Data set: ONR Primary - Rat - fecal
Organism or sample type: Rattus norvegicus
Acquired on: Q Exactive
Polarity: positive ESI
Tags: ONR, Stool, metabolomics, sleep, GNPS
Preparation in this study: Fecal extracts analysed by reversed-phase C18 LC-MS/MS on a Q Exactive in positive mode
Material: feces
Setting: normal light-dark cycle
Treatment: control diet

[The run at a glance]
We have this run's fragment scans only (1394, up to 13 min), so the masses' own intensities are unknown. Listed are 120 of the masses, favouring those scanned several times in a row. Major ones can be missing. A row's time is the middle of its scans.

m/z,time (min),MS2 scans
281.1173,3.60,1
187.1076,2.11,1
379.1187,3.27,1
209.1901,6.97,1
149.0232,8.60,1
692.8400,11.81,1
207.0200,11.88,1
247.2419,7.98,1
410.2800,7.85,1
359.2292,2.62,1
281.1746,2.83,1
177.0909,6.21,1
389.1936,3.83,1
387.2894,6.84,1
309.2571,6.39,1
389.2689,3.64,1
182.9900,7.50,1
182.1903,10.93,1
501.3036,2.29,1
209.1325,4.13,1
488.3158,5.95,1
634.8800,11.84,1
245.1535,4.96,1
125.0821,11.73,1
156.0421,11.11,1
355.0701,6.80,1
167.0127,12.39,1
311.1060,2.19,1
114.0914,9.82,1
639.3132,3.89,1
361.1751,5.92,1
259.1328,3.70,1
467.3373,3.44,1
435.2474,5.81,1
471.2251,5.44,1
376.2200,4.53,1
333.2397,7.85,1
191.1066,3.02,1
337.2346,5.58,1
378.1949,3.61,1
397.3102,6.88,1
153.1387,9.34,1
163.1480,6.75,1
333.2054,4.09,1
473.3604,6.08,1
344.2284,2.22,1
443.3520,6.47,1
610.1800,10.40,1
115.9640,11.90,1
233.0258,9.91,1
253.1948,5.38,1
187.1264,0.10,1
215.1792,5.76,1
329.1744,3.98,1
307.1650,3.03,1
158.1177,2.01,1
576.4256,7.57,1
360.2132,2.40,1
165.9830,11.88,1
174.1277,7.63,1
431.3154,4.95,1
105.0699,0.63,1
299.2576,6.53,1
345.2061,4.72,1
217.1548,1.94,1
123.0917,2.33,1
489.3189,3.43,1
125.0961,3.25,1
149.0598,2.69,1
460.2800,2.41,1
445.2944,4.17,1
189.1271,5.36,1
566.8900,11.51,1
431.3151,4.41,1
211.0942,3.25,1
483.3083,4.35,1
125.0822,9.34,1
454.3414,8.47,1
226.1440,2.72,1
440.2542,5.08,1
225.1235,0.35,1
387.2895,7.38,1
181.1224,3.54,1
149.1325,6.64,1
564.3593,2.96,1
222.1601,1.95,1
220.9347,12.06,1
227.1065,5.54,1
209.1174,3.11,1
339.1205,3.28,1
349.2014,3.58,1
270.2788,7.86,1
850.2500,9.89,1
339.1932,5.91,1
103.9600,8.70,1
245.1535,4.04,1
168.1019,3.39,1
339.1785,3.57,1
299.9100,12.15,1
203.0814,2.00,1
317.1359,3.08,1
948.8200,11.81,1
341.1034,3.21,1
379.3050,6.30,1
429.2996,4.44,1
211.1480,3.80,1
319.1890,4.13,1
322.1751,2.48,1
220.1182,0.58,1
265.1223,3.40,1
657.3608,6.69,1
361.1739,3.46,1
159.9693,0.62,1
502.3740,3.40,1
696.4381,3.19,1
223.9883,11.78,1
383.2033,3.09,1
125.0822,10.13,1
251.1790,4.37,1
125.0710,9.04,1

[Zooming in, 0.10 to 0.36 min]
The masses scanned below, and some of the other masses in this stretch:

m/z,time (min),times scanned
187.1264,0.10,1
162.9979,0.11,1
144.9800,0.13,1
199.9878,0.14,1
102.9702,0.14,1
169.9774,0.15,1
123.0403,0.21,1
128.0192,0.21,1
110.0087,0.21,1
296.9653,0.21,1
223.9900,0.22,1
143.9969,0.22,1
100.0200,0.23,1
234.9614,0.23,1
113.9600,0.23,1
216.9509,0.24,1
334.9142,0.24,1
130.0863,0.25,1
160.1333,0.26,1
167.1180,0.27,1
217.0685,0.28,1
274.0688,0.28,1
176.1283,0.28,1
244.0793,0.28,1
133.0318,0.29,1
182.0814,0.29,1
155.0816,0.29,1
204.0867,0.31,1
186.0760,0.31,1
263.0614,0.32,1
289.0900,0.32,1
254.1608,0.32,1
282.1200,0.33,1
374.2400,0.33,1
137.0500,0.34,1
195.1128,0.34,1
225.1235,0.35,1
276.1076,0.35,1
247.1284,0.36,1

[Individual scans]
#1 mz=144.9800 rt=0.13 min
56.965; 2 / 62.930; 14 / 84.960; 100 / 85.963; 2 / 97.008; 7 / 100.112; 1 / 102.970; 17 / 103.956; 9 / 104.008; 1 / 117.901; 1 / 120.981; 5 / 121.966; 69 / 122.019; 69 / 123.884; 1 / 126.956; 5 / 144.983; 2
Likely inorganic or metal-containing ion. (p = 0.80)

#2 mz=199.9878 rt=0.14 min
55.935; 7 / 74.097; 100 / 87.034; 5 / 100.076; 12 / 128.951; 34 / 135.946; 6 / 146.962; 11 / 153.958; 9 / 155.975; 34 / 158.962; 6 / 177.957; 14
Likely inorganic or metal-containing ion. (p = 0.80)

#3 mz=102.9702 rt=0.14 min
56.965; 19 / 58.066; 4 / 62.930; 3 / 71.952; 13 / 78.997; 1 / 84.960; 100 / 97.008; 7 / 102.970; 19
Likely inorganic or metal-containing ion. (p = 0.80)

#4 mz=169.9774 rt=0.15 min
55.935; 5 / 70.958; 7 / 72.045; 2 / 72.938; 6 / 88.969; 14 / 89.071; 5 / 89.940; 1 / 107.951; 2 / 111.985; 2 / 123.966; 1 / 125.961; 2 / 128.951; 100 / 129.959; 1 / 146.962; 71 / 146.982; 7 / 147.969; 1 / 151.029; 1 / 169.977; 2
Likely inorganic or metal-containing ion. (p = 0.80)

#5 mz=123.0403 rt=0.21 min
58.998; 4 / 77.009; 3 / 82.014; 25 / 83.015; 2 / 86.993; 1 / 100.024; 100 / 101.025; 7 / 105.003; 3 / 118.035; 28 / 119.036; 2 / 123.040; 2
Reads as magnesium adduct ion (MgC4H7N2O+). (p = 0.89)

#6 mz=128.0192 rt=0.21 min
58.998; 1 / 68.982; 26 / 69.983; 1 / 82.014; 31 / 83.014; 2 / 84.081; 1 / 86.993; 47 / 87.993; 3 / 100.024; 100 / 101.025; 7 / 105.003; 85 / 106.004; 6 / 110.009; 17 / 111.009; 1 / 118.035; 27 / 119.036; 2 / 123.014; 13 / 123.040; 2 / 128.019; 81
Reads as magnesium adduct ion (MgC3H6NO3+). (p = 0.73)

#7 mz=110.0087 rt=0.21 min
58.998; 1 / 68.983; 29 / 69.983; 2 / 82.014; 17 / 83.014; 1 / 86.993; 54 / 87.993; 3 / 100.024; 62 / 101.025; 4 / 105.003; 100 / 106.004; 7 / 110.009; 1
Reads as magnesium adduct ion (MgC3H4NO2+). (p = 0.96)

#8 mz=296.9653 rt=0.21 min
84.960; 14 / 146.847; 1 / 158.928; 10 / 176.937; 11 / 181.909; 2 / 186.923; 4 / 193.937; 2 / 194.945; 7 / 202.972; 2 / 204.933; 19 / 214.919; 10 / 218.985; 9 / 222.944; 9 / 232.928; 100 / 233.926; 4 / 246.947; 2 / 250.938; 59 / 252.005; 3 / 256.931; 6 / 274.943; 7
Likely inorganic or metal-containing ion. (p = 0.80)

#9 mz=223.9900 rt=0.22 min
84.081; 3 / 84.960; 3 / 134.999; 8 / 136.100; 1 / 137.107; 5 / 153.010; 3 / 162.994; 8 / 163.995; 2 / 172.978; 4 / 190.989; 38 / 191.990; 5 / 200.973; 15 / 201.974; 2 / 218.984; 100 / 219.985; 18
Likely metal adduct ion. (p = 0.58)

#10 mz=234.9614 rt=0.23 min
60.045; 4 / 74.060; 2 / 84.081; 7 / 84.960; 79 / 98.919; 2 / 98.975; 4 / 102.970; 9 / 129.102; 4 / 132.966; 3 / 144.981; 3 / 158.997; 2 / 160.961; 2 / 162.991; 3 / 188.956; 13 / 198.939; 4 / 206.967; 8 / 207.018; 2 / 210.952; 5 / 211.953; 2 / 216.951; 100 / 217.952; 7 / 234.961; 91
Likely inorganic or metal-containing ion. (p = 0.80)

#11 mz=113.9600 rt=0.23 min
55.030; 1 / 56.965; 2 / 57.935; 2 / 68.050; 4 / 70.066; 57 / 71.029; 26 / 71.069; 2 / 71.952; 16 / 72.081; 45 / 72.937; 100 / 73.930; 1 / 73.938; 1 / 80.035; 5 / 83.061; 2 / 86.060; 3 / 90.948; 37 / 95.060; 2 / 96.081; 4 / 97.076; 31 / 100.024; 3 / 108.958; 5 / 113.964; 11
Likely inorganic or metal-containing ion. This scan alone may not settle the call. (p = 0.78)

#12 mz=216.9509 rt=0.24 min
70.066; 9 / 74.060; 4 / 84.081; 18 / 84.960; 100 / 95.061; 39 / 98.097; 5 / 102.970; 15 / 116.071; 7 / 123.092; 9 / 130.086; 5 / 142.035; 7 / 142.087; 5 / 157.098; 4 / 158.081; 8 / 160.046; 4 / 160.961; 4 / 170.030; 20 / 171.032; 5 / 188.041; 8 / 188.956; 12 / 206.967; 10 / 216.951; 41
Likely inorganic or metal-containing ion. This scan alone may not settle the call. (p = 0.78)

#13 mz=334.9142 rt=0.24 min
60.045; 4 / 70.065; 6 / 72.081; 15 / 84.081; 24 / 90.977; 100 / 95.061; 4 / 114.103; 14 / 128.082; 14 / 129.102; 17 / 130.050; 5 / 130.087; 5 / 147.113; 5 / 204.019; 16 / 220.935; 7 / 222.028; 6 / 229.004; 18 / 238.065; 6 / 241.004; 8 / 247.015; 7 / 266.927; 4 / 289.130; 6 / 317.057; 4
Low-mass fragments fit 130.087 C6H12NO2+, 130.050 C5H8NO3+, 128.082 C5H10N3O+, 84.081 C5H10N+, 72.081 C4H10N+, 70.065 C4H8N+. Possible markers: 84.081 (lysine or pipecolate immonium).

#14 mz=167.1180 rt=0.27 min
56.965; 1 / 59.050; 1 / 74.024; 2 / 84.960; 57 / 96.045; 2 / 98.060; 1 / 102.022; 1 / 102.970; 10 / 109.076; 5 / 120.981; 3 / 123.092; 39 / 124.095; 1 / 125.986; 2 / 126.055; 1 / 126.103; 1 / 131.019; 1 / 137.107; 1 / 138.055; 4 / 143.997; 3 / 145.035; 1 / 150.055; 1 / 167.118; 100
Ion formula probably C9H15N2O+. This scan alone may not settle the call.

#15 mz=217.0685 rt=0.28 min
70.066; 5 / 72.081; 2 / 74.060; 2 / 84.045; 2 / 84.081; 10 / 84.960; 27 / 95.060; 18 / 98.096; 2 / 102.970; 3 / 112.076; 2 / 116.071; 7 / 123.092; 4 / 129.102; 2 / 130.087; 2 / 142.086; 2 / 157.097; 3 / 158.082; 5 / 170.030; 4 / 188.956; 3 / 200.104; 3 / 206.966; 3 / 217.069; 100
Low-mass fragments fit 95.060 C5H7N2+, 84.045 C4H6NO+, 74.060 C3H8NO+, 70.066 C4H8N+. Possible markers: 70.066 (proline immonium).

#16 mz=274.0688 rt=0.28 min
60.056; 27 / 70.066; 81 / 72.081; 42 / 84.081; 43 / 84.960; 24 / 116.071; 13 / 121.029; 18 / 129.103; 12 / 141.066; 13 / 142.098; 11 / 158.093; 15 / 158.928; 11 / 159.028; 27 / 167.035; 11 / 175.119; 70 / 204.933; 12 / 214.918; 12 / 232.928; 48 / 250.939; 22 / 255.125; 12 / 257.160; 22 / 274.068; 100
Low-mass fragments fit 158.093 C6H12N3O2+, 141.066 C6H9N2O2+, 129.103 C6H13N2O+, 116.071 C5H10NO2+, 84.081 C5H10N+, 72.081 C4H10N+, 70.066 C4H8N+. Possible markers: 84.081 (lysine or pipecolate immonium), 70.066 (proline immonium).

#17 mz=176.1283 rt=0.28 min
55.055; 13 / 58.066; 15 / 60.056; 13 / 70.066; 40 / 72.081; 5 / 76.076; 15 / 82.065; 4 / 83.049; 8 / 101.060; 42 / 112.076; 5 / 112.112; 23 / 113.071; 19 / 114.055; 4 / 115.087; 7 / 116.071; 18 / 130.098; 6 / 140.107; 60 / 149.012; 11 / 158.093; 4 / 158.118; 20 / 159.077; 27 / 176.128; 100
[M+H]+ of C8H17NO3; best candidate, uncertain: 5-(2-hydroxypropylamino)pentanoic acid, CC(O)CNCCCCC(=O)O. (p = 0.61).
Structure candidates for C8H17NO3 [M+H]+, most likely first:
0.61 5-(2-hydroxypropylamino)pentanoic acid, CC(O)CNCCCCC(=O)O
0.09 5-(3-hydroxypropylamino)pentanoic acid, O=C(O)CCCCNCCCO
0.30 none of these
Peak assignments:
176.128 C8H18NO3+ precursor
158.118 C8H16NO2+
140.107 C8H14NO+
116.071 C5H10NO2+
114.055 C5H8NO2+
112.112 C7H14N+
112.076 C6H10NO+
101.060 C5H9O2+
83.049 C5H7O+
82.065 C5H8N+
76.076 C3H10NO+
72.081 C4H10N+
70.066 C4H8N+
58.066 C3H8N+
55.055 C4H7+

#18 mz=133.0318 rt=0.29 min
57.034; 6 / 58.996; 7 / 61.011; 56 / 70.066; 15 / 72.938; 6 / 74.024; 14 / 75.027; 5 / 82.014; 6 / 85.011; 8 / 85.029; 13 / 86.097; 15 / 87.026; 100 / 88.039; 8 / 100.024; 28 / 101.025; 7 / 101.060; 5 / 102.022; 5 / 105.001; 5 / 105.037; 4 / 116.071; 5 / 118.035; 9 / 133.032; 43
Neutral losses: CH2O2 to 87.026, CH4S to 85.029. Low-mass fragments fit 101.060 C5H9O2+, 85.029 C4H5O2+, 57.034 C3H5O+.

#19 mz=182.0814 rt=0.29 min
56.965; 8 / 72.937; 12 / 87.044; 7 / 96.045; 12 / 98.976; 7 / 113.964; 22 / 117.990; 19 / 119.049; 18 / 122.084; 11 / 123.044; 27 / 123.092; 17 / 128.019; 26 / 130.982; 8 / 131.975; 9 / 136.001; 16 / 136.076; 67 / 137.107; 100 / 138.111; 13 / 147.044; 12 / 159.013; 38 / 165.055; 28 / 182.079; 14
The ion is C9H12NO3+. Some main peaks are unassigned, so the spectrum may be mixed.

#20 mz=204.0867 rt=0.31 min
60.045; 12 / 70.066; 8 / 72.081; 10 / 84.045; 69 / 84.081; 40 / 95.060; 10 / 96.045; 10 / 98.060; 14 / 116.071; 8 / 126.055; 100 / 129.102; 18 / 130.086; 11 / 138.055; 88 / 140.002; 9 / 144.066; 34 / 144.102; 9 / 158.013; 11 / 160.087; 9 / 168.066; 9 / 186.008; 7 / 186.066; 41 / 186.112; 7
[M+H-H2O]+ of C8H15NO6; a weak lead is N-acetylglucosamine, CC(=O)NC1C(O)OC(CO)C(O)C1O or something close to it. (p = 0.57).
Structure candidates for C8H15NO6 [M+H-H2O]+, most likely first:
0.16 N-acetylglucosamine, CC(=O)NC1C(O)OC(CO)C(O)C1O
0.05 N-Acetyl-D-Mannosamine, CC(=O)NC(C=O)C(O)C(O)C(O)CO
0.04 CC(=O)NC1C(O)C(O)OC(CO)C1O
0.75 none of these
Peak assignments:
168.066 C8H10NO3+
144.066 C6H10NO3+
138.055 C7H8NO2+
130.086 C6H12NO2+
126.055 C6H8NO2+
116.071 C5H10NO2+
98.060 C5H8NO+
96.045 C5H6NO+
84.081 C5H10N+
84.045 C4H6NO+
72.081 C4H10N+
70.066 C4H8N+
60.045 C2H6NO+

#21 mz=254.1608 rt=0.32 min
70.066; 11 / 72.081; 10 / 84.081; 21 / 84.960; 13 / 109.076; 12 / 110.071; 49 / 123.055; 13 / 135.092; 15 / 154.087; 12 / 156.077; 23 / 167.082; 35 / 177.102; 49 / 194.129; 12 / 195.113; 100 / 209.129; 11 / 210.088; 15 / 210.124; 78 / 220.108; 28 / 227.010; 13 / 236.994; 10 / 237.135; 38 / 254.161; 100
Ion formula probably C11H20N5O2+. (p = 0.59).
Structure candidates for C11H19N5O2 [M+H]+, most likely first:
0.21 Verpacamide A, NC(N)=NCCCC1NC(=O)C2CCCN2C1=O
0.04 CC(CO)c1ncc(CCCN=C(N)N)[nH]c1=O (in silico)
0.03 CC(C)c1ncc(C(O)CCN=C(N)N)[nH]c1=O (in silico)
0.72 none of these
Peak assignments:
254.161 C11H20N5O2+ precursor
237.135 C11H17N4O2+
210.124 C10H16N3O2+
195.113 C10H15N2O2+
194.129 C10H16N3O+
177.102 C10H13N2O+
167.082 C8H11N2O2+
156.077 C6H10N3O2+
154.087 C8H12NO2+
135.092 C8H11N2+
123.055 C6H7N2O+
110.071 C5H8N3+
109.076 C6H9N2+
84.081 C5H10N+
72.081 C4H10N+
70.066 C4H8N+

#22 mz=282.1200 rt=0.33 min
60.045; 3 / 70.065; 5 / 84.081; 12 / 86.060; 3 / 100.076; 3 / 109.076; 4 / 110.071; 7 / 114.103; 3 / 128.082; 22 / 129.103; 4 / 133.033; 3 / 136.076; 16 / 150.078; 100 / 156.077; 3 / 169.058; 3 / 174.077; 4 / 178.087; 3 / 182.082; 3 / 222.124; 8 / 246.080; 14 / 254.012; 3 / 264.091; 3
Ion formula probably C11H16N5O4+. (p = 0.68).
Peak assignments:
150.078 C6H8N5+
136.076 C8H10NO+
128.082 C5H10N3O+
110.071 C5H8N3+
109.076 C6H9N2+
84.081 C5H10N+
70.065 C4H8N+

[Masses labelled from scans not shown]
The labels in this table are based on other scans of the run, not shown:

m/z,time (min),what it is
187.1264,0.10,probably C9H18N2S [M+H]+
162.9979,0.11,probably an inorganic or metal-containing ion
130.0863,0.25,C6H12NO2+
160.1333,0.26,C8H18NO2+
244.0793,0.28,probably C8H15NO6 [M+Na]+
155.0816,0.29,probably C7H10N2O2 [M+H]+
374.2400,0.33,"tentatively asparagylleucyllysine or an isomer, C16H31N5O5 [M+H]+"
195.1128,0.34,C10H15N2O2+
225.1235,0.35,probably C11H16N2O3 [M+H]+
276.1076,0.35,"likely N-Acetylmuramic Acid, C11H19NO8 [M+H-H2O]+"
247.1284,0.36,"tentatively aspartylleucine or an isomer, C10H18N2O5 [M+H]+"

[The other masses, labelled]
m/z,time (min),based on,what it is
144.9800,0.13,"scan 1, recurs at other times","probably an inorganic or metal-containing ion (perhaps background, or a peak's tail)"
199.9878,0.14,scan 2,probably an inorganic or metal-containing ion
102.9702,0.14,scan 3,probably an inorganic or metal-containing ion
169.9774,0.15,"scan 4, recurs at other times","probably an inorganic or metal-containing ion (perhaps background, or a peak's tail)"
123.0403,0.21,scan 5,probably a magnesium adduct ion
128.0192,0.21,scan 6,probably a magnesium adduct ion
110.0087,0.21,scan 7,probably a magnesium adduct ion
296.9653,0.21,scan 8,probably an inorganic or metal-containing ion
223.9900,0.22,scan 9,probably a metal adduct ion
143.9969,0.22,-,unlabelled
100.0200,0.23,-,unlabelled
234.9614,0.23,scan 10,probably an inorganic or metal-containing ion
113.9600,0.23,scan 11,probably an inorganic or metal-containing ion
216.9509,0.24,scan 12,probably an inorganic or metal-containing ion
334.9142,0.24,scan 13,unlabelled
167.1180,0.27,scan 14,tentatively C9H15N2O+
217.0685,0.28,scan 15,unlabelled
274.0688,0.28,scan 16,unlabelled
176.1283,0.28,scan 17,"tentatively 5-(2-hydroxypropylamino)pentanoic acid, C8H17NO3 [M+H]+"
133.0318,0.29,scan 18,unlabelled
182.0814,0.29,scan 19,probably C9H12NO3+ (the spectrum may be mixed)
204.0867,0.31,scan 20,"tentatively N-acetylglucosamine or an isomer, C8H15NO6 [M+H-H2O]+"
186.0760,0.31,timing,probably [M+H-2H2O]+ of the molecule that gives 204.0867 (tentatively N-acetylglucosamine or an isomer)
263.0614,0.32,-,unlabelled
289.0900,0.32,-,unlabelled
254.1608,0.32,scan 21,tentatively C11H20N5O2+
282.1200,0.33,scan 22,tentatively C11H16N5O4+
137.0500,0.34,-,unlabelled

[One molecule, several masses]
- At 0.31 min, 2 masses probably come from one molecule, tentatively N-acetylglucosamine or an isomer (C8H15NO6): 204.0867 [M+H-H2O]+ and 186.0760 [M+H-2H2O]+.